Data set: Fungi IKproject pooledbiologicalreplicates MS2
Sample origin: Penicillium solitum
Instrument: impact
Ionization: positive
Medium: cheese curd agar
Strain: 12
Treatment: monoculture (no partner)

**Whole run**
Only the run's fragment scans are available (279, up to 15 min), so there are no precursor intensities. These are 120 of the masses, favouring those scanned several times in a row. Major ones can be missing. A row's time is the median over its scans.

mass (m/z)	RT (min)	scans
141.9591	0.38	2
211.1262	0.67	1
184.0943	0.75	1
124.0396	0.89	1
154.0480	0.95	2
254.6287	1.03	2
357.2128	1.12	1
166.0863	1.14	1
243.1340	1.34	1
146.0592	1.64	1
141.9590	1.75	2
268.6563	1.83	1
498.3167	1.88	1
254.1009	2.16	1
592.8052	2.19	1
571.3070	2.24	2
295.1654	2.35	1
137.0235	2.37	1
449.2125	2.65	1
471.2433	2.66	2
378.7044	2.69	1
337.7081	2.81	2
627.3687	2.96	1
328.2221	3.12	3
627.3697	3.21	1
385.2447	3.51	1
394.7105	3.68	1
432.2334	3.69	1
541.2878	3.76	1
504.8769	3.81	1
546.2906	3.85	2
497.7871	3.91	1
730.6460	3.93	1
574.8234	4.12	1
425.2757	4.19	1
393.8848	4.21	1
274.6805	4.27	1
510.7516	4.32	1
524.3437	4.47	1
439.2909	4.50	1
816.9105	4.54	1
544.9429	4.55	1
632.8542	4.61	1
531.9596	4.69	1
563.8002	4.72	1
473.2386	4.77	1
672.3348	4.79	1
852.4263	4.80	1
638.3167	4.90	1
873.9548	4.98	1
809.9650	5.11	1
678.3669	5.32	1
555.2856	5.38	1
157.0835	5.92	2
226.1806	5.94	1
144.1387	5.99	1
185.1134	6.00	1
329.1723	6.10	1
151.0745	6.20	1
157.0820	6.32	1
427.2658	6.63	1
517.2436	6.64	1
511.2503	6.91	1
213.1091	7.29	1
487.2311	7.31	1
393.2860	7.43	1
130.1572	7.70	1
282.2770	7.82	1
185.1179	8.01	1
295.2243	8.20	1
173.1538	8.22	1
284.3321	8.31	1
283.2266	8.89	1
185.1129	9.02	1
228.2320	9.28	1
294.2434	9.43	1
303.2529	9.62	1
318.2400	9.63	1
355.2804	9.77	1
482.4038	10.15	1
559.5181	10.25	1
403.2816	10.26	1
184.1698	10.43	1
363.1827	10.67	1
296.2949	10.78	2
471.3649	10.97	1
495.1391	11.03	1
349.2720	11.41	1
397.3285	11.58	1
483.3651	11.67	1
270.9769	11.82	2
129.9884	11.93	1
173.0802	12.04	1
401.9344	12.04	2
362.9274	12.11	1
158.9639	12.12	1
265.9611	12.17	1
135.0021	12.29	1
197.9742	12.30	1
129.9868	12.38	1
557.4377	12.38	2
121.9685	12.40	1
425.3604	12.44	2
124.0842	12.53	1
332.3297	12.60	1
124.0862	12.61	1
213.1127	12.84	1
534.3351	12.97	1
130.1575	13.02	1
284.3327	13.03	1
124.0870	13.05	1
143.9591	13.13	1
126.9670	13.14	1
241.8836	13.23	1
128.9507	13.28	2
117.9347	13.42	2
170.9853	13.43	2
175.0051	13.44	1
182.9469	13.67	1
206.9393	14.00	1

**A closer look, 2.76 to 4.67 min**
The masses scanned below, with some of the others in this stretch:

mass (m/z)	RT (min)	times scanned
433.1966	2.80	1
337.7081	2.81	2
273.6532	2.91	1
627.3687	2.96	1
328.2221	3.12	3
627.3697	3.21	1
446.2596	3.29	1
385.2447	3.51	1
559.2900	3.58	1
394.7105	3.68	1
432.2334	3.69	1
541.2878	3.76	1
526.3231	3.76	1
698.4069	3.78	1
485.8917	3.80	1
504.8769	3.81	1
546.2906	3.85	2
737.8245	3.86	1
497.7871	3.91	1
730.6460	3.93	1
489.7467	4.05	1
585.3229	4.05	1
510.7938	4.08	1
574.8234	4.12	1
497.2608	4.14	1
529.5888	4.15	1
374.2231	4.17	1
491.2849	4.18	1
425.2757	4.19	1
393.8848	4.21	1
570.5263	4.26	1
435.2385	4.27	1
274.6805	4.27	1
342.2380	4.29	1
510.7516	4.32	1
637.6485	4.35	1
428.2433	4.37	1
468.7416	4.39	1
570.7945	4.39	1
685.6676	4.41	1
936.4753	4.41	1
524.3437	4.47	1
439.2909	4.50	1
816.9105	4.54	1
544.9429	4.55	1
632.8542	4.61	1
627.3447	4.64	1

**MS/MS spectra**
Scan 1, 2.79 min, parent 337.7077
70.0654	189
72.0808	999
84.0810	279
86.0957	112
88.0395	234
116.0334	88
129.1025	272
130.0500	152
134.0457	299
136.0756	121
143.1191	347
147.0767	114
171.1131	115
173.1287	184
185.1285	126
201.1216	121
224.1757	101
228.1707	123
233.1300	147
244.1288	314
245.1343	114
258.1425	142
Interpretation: By mass alone: 130.0500 C5H8NO3+, 116.0334 C4H6NO3+, 88.0395 C3H6NO2+, 86.0957 C5H12N+, 84.0810 C5H10N+, 72.0808 C4H10N+, 70.0654 C4H8N+. Often a marker: 84.0810 (lysine or pipecolate immonium), 70.0654 (proline immonium); isomers are possible.

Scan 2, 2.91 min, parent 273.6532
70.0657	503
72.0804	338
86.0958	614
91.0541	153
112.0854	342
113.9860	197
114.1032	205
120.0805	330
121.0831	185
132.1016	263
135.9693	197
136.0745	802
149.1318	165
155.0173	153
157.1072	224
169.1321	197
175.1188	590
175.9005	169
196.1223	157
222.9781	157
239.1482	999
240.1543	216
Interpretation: By mass alone: 72.0804 C4H10N+, 70.0657 C4H8N+. Often a marker: 70.0657 (proline immonium); isomers are possible.

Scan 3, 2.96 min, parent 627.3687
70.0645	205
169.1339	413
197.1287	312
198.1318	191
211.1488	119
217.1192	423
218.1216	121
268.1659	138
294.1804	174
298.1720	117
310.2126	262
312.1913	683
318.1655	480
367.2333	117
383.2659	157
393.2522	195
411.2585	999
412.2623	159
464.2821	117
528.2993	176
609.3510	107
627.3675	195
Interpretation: Tentatively CCC(C)C(NC(=O)C1CCCN1C(=O)C(N)C(C)C)C(=O)NC(C(=O)N1CCCC1C(=O)NC(C(=O)O)C(C)O)C(C)O or a related isomer (C29H50N6O9, [M+H]+). Confidence 0.52. Likely class: Polypeptides.
Assigned peaks: 627.3675 precursor | 528.2993 C28H40N4O6+• | 310.2126 C16H28N3O3+ | 298.1720 C9H24N5O6+ | 268.1659 C13H22N3O3+ | 211.1488 C16H19+ | 197.1287 C10H17N2O2+ | 169.1339 C9H17N2O+ | 70.0645 C4H8N+
Structure candidates for C29H50N6O9 [M+H]+, most likely first: CCC(C)C(NC(=O)C1CCCN1C(=O)C(N)C(C)C)C(=O)NC(C(=O)N1CCCC1C(=O)NC(C(=O)O)C(C)O)C(C)O, p=0.38 | CC(C)CC(NC(=O)C1CCCN1C(=O)C(N)C(C)C)C(=O)NC(C(=O)N1CCCC1C(=O)NC(C(=O)O)C(C)O)C(C)O (in silico), p=0.04 | something else, p=0.58

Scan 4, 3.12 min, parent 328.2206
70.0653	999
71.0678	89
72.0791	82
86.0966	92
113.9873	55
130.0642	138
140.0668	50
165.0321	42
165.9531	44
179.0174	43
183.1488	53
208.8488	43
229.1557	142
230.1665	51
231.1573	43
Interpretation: Tentative composition C16H30N3O4+. This scan alone may not settle the call. Confidence 0.76.
Assigned peaks: 230.1665 C14H20N3+ | 229.1557 C11H21N2O3+ (C5H9NO lost) | 183.1488 C10H19N2O+ | 86.0966 C5H12N+ | 70.0653 C4H8N+
Structure candidates for C16H29N3O4 [M+H]+, most likely first: Diprotin B, CC(C)CC(NC(=O)C1CCCN1C(=O)C(N)C(C)C)C(=O)O, p=0.14 | CCC(C)C(NC(=O)C1CCCN1C(=O)C(N)C(C)C)C(=O)O, p=0.13 | Ile-Pro-Val, CCC(C)C(N)C(=O)N1CCCC1C(=O)NC(C(=O)O)C(C)C, p=0.05 | something else, p=0.68

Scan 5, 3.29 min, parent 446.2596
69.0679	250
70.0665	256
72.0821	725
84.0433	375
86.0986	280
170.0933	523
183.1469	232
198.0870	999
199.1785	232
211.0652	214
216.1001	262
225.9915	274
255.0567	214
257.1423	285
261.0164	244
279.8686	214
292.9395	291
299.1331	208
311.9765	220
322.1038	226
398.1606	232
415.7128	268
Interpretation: By mass alone: 72.0821 C4H10N+, 70.0665 C4H8N+. Often a marker: 70.0665 (proline immonium); isomers are possible.

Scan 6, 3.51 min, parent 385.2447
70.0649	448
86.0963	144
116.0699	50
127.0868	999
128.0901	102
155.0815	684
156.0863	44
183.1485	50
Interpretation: C18H33N4O5+; most likely C18H32N4O5 as [M+H]+. No structure assigned. Confidence 0.98. Likely class: Polypeptides.
Assigned peaks: 183.1485 C10H19N2O+ | 155.0815 C7H11N2O2+ | 127.0868 C6H11N2O+ | 86.0963 C5H12N+ | 70.0649 C4H8N+
Structure candidates for C18H32N4O5 [M+H]+, most likely first: CCC(C)C(NC(=O)C1CCCN1C(=O)CN)C(=O)NC(C(=O)O)C(C)C (in silico), p=0.13 | CC(C)CC(NC(=O)C1CCCN1C(=O)CN)C(=O)NC(C(=O)O)C(C)C (in silico), p=0.03 | something else, p=0.84

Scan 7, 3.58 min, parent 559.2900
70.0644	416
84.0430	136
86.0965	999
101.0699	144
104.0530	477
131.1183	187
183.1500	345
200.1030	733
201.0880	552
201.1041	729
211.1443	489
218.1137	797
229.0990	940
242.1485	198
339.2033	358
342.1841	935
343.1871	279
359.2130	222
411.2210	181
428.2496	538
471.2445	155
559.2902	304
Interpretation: C24H43N6O7S+; most likely C24H42N6O7S as [M+H]+. No structure assigned. Confidence 0.96. Likely class: Polypeptides.
Assigned peaks: 559.2902 precursor | 471.2445 C22H37N3O6S+• | 359.2130 C16H31N4O3S+ | 339.2033 C16H27N4O4+ | 242.1485 C6H20N5O5+ | 218.1137 C8H16N3O4+ | 211.1443 C11H19N2O2+ | 201.1041 C12H13N2O+ | 200.1030 C8H14N3O3+ | 183.1500 C10H19N2O+ | 131.1183 C6H15N2O+ | 104.0530 C4H10NS+ | 86.0965 C5H12N+ | 70.0644 C4H8N+
Structure candidates for C24H42N6O7S [M+H]+, most likely first: CCC(C)C(NC(=O)C1CCCN1C(=O)C(N)CCSC)C(=O)NC(CCC(N)=O)C(=O)NC(C)C(=O)O, p=0.29 | CSCCC(N)C(=O)N1CCCC1C(=O)NC(CC(C)C)C(=O)NC(CCC(N)=O)C(=O)NC(C)C(=O)O (in silico), p=0.05 | something else, p=0.66

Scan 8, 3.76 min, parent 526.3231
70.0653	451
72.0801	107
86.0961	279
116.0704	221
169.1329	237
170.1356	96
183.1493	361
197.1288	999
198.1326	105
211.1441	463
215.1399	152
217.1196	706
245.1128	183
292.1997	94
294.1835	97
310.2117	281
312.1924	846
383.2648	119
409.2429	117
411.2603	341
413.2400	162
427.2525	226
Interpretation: C25H44N5O7+; most likely C25H43N5O7 as [M+H]+. No structure assigned. Confidence 0.98. Likely class: Polypeptides.
Assigned peaks: 413.2400 C19H33N4O6+ | 411.2603 C20H35N4O5+ | 409.2429 C20H33N4O5+ | 383.2648 C19H35N4O4+ | 312.1924 C15H26N3O4+ | 294.1835 C15H24N3O3+ | 292.1997 C11H26N5O4+ | 217.1196 C9H17N2O4+ | 215.1399 C10H19N2O3+ | 211.1441 C11H19N2O2+ | 197.1288 C10H17N2O2+ | 183.1493 C10H19N2O+ | 116.0704 C5H10NO2+ | 86.0961 C5H12N+ | 72.0801 C4H10N+ | 70.0653 C4H8N+

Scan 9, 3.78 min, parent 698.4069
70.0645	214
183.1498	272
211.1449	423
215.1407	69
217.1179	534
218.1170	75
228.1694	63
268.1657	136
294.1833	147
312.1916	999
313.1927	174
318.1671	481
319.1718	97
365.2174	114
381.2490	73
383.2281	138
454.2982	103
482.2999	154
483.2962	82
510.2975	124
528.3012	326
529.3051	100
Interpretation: C32H56N7O10+; most likely C32H55N7O10 as [M+H]+. No structure assigned. Confidence 0.96. Likely class: Polypeptides.
Assigned peaks: 294.1833 C15H24N3O3+ | 268.1657 C13H22N3O3+ | 215.1407 C10H19N2O3+ | 211.1449 C11H19N2O2+ | 183.1498 C10H19N2O+ | 70.0645 C4H8N+

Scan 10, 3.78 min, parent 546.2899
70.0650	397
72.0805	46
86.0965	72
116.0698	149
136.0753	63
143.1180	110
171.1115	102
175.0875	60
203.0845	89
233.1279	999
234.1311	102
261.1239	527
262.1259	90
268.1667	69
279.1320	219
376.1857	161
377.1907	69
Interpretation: By mass alone: 116.0698 C5H10NO2+, 86.0965 C5H12N+, 70.0650 C4H8N+. Often a marker: 70.0650 (proline immonium); isomers are possible.

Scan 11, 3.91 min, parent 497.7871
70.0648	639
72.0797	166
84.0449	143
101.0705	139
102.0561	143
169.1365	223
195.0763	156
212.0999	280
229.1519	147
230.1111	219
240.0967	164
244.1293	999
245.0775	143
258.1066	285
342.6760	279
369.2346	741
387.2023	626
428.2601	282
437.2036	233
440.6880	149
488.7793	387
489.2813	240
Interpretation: By mass alone: 102.0561 C4H8NO2+, 101.0705 C4H9N2O+, 84.0449 C4H6NO+, 70.0648 C4H8N+. Often a marker: 70.0648 (proline immonium); isomers are possible.

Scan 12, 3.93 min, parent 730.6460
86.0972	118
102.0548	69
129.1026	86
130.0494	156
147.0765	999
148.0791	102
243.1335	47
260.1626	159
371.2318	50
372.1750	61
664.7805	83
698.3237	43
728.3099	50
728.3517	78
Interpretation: By mass alone: 147.0765 C5H11N2O3+, 102.0548 C4H8NO2+, 86.0972 C5H12N+.

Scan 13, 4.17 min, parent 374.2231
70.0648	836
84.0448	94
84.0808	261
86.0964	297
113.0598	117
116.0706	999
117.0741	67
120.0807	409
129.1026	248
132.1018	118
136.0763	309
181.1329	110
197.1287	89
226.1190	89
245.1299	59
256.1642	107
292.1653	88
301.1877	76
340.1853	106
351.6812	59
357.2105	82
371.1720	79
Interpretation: By mass alone: 116.0706 C5H10NO2+, 86.0964 C5H12N+, 84.0808 C5H10N+, 84.0448 C4H6NO+, 70.0648 C4H8N+. Often a marker: 86.0964 (leucine or isoleucine immonium), 84.0808 (lysine or pipecolate immonium), 70.0648 (proline immonium); isomers are possible.

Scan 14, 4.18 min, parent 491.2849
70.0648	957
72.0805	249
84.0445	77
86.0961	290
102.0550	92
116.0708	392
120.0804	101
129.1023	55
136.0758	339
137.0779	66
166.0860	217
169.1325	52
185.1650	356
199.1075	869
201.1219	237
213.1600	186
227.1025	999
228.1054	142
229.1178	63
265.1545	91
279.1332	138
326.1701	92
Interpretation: By mass alone: 116.0708 C5H10NO2+, 102.0550 C4H8NO2+, 86.0961 C5H12N+, 84.0445 C4H6NO+, 72.0805 C4H10N+, 70.0648 C4H8N+. Often a marker: 86.0961 (leucine or isoleucine immonium), 70.0648 (proline immonium); isomers are possible.

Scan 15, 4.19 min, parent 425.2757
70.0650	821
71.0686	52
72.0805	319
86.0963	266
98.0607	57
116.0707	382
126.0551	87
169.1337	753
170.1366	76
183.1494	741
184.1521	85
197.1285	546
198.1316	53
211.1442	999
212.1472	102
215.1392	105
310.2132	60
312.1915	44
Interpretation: C21H37N4O5+; most likely C21H36N4O5 as [M+H]+. No structure assigned. Confidence 0.99.
Assigned peaks: 312.1915 C15H26N3O4+ | 310.2132 C16H28N3O3+ | 215.1392 C10H19N2O3+ | 211.1442 C11H19N2O2+ | 197.1285 C10H17N2O2+ | 183.1494 C10H19N2O+ | 169.1337 C9H17N2O+ | 126.0551 C6H8NO2+ | 116.0707 C5H10NO2+ | 98.0607 C5H8NO+ | 86.0963 C5H12N+ | 72.0805 C4H10N+ | 70.0650 C4H8N+
Structure candidates for C21H36N4O5 [M+H]+, most likely first: CC(C)CC(N)C(=O)N1CCCC1C(=O)NC(C(=O)N1CCCC1C(=O)O)C(C)C (in silico), p=0.11 | CCC(C)C(N)C(=O)N1CCCC1C(=O)NC(C(=O)N1CCCC1C(=O)O)C(C)C (in silico), p=0.03 | something else, p=0.86

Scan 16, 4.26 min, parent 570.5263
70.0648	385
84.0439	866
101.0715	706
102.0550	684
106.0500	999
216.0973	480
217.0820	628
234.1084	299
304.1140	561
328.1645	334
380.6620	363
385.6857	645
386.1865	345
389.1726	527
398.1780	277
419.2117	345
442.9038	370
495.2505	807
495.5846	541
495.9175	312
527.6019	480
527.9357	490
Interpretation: By mass alone: 106.0500 C3H8NO3+, 102.0550 C4H8NO2+, 101.0715 C4H9N2O+, 70.0648 C4H8N+. Often a marker: 70.0648 (proline immonium); isomers are possible.

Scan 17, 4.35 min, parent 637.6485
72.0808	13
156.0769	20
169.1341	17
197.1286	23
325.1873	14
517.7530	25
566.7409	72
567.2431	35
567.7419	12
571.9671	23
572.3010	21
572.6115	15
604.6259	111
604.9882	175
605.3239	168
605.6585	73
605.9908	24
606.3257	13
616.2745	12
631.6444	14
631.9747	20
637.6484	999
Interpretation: By mass alone: 72.0808 C4H10N+.

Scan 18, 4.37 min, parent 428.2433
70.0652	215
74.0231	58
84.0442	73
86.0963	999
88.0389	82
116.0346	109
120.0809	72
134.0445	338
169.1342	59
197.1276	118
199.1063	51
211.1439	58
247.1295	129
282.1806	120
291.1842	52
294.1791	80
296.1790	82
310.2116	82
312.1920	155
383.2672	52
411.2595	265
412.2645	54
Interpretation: By mass alone: 120.0809 C8H10N+, 116.0346 C4H6NO3+, 88.0389 C3H6NO2+, 86.0963 C5H12N+, 84.0442 C4H6NO+, 74.0231 C2H4NO2+, 70.0652 C4H8N+. Often a marker: 86.0963 (leucine or isoleucine immonium), 70.0652 (proline immonium); isomers are possible.

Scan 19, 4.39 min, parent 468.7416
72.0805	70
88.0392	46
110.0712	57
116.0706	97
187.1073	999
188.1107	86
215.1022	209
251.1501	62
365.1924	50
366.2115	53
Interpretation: By mass alone: 116.0706 C5H10NO2+, 72.0805 C4H10N+.

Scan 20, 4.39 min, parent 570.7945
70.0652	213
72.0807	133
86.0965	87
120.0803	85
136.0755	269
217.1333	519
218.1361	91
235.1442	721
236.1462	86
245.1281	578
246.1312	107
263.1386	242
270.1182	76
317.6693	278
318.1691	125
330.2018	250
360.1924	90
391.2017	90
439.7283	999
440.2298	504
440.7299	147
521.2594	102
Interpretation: By mass alone: 86.0965 C5H12N+, 72.0807 C4H10N+, 70.0652 C4H8N+. Often a marker: 70.0652 (proline immonium); isomers are possible.

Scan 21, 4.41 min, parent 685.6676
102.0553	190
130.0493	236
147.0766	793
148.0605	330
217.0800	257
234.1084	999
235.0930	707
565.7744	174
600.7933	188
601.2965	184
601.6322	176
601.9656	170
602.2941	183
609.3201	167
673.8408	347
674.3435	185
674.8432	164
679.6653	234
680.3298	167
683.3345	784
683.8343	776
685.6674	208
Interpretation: By mass alone: 147.0766 C5H11N2O3+, 102.0553 C4H8NO2+.

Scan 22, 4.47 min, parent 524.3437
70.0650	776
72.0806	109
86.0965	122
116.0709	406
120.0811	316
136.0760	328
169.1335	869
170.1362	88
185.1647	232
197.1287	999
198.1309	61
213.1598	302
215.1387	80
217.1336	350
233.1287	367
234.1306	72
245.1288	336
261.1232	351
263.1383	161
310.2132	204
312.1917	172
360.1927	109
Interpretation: Tentatively CC(C)CC(NC(=O)C(N)C(C)C)C(=O)N1CCCC1C(=O)NC(C(=O)N1CCCC1C(=O)O)C(C)C or a related isomer (C26H45N5O6, [M+H]+). Confidence 0.51. Likely class: Polypeptides.
Assigned peaks: 360.1927 C21H28O5+• | 312.1917 C15H26N3O4+ | 310.2132 C16H28N3O3+ | 261.1232 C14H17N2O3+ | 245.1288 C14H17N2O2+ | 233.1287 C13H17N2O2+ | 217.1336 C13H17N2O+ | 213.1598 C11H21N2O2+ | 197.1287 C10H17N2O2+ | 185.1647 C10H21N2O+ | 169.1335 C9H17N2O+ | 136.0760 C8H10NO+ | 120.0811 C8H10N+ | 116.0709 C5H10NO2+ | 86.0965 C5H12N+ | 72.0806 C4H10N+ | 70.0650 C4H8N+
Structure candidates for C26H45N5O6 [M+H]+, most likely first: CC(C)CC(NC(=O)C(N)C(C)C)C(=O)N1CCCC1C(=O)NC(C(=O)N1CCCC1C(=O)O)C(C)C, p=0.16 | something else, p=0.84

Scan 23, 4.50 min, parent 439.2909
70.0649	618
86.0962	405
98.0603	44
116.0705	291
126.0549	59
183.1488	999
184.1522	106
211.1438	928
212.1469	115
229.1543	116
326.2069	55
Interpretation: C22H39N4O5+; most likely C22H38N4O5 as [M+H]+. No structure assigned. Confidence 0.96. Likely class: Polypeptides.
Assigned peaks: 326.2069 C16H28N3O4+ | 229.1543 C11H21N2O3+ | 211.1438 C11H19N2O2+ | 183.1488 C10H19N2O+ | 126.0549 C6H8NO2+ | 116.0705 C5H10NO2+ | 98.0603 C5H8NO+ | 86.0962 C5H12N+ | 70.0649 C4H8N+
Structure candidates for C22H38N4O5 [M+H]+, most likely first: CC(C)CC(N)C(=O)N1CCCC1C(=O)NC(CC(C)C)C(=O)N1CCCC1C(=O)O (in silico), p=0.07 | CCC(C)C(N)C(=O)N1CCCC1C(=O)NC(CC(C)C)C(=O)N1CCCC1C(=O)O (in silico), p=0.04 | CCC(C)C(NC(=O)C1CCCN1C(=O)C(N)CC(C)C)C(=O)N1CCCC1C(=O)O (in silico), p=0.03 | something else, p=0.86

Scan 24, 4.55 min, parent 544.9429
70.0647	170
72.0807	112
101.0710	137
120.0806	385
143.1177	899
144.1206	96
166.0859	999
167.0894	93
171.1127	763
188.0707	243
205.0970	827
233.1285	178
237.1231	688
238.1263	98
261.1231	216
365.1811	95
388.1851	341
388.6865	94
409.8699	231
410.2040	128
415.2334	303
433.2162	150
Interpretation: By mass alone: 101.0710 C4H9N2O+, 72.0807 C4H10N+, 70.0647 C4H8N+. Often a marker: 70.0647 (proline immonium); isomers are possible.

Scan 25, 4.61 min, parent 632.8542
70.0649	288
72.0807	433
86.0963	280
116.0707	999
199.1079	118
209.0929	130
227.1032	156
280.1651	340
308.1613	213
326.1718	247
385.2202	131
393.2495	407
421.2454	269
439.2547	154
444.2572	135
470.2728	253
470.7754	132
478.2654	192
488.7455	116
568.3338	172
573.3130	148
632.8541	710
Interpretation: By mass alone: 116.0707 C5H10NO2+, 86.0963 C5H12N+, 72.0807 C4H10N+, 70.0649 C4H8N+. Often a marker: 86.0963 (leucine or isoleucine immonium), 70.0649 (proline immonium); isomers are possible.

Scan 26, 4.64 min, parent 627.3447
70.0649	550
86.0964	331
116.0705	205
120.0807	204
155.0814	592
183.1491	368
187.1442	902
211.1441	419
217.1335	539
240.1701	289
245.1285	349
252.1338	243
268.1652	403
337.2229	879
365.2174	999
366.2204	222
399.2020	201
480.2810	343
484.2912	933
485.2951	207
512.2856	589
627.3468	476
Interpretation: By mass alone: 116.0705 C5H10NO2+, 86.0964 C5H12N+, 70.0649 C4H8N+. Often a marker: 86.0964 (leucine or isoleucine immonium), 70.0649 (proline immonium); isomers are possible.

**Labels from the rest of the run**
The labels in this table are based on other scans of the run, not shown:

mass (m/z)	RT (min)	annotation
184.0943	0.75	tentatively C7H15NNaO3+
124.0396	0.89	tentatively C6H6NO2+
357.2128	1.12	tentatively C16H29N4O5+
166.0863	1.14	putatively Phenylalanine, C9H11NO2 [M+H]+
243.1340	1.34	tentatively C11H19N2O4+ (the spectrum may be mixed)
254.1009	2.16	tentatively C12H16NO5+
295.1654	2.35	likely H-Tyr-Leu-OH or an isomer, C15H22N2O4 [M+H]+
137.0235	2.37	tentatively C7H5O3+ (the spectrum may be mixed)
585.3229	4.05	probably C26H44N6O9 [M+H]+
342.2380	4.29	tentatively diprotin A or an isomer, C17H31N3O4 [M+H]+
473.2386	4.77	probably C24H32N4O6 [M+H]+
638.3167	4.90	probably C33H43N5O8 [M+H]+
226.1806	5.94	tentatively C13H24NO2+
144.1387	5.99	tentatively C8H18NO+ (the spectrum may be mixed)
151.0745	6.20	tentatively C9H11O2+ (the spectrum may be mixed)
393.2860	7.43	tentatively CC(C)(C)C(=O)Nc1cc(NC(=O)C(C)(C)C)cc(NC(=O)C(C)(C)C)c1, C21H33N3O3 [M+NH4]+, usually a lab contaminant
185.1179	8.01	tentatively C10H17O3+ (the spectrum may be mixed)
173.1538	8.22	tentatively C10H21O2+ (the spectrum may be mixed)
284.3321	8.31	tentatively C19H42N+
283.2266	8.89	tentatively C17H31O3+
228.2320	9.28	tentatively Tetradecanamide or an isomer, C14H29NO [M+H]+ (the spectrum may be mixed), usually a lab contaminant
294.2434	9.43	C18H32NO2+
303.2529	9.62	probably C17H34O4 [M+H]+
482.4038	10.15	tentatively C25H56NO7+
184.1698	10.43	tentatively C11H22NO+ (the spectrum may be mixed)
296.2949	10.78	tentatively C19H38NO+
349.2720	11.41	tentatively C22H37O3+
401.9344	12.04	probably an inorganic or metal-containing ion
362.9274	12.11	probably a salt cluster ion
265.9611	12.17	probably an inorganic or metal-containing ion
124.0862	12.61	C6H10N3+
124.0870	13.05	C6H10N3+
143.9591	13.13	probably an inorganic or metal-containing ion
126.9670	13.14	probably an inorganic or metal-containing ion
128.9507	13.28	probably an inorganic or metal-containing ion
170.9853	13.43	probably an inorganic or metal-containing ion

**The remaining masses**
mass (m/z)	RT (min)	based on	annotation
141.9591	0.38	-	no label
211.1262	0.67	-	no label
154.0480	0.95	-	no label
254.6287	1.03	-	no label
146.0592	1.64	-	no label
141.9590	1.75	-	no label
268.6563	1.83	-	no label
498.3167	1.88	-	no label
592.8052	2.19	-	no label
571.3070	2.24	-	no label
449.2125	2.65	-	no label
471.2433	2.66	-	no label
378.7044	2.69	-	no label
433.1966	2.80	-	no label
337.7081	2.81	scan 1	no label
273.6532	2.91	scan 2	no label
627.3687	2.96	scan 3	tentatively CCC(C)C(NC(=O)C1CCCN1C(=O)C(N)C(C)C)C(=O)NC(C(=O)N1CCCC1C(=O)NC(C(=O)O)C(C)O)C(C)O or an isomer, C29H50N6O9 [M+H]+
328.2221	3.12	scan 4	tentatively C16H30N3O4+
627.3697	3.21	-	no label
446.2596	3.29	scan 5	no label
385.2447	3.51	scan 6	probably C18H32N4O5 [M+H]+
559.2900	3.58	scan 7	probably C24H42N6O7S [M+H]+
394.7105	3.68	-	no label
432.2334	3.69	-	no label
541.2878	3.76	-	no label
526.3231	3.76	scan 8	probably C25H43N5O7 [M+H]+
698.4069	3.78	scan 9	probably C32H55N7O10 [M+H]+
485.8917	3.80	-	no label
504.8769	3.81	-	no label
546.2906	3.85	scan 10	no label
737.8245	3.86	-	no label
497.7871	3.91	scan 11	no label
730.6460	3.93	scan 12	no label
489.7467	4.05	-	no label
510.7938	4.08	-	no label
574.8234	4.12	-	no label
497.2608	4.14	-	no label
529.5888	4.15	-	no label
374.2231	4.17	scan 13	no label
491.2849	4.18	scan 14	no label
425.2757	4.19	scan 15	probably C21H36N4O5 [M+H]+
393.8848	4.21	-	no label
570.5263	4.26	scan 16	no label
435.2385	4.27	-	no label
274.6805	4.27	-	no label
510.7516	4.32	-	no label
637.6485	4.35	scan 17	no label
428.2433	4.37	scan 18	no label
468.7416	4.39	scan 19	no label
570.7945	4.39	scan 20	no label
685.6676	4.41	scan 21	no label
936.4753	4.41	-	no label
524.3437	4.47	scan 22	tentatively CC(C)CC(NC(=O)C(N)C(C)C)C(=O)N1CCCC1C(=O)NC(C(=O)N1CCCC1C(=O)O)C(C)C or an isomer, C26H45N5O6 [M+H]+
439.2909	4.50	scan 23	probably C22H38N4O5 [M+H]+
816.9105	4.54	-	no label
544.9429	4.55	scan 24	no label
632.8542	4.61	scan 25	no label
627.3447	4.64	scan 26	no label
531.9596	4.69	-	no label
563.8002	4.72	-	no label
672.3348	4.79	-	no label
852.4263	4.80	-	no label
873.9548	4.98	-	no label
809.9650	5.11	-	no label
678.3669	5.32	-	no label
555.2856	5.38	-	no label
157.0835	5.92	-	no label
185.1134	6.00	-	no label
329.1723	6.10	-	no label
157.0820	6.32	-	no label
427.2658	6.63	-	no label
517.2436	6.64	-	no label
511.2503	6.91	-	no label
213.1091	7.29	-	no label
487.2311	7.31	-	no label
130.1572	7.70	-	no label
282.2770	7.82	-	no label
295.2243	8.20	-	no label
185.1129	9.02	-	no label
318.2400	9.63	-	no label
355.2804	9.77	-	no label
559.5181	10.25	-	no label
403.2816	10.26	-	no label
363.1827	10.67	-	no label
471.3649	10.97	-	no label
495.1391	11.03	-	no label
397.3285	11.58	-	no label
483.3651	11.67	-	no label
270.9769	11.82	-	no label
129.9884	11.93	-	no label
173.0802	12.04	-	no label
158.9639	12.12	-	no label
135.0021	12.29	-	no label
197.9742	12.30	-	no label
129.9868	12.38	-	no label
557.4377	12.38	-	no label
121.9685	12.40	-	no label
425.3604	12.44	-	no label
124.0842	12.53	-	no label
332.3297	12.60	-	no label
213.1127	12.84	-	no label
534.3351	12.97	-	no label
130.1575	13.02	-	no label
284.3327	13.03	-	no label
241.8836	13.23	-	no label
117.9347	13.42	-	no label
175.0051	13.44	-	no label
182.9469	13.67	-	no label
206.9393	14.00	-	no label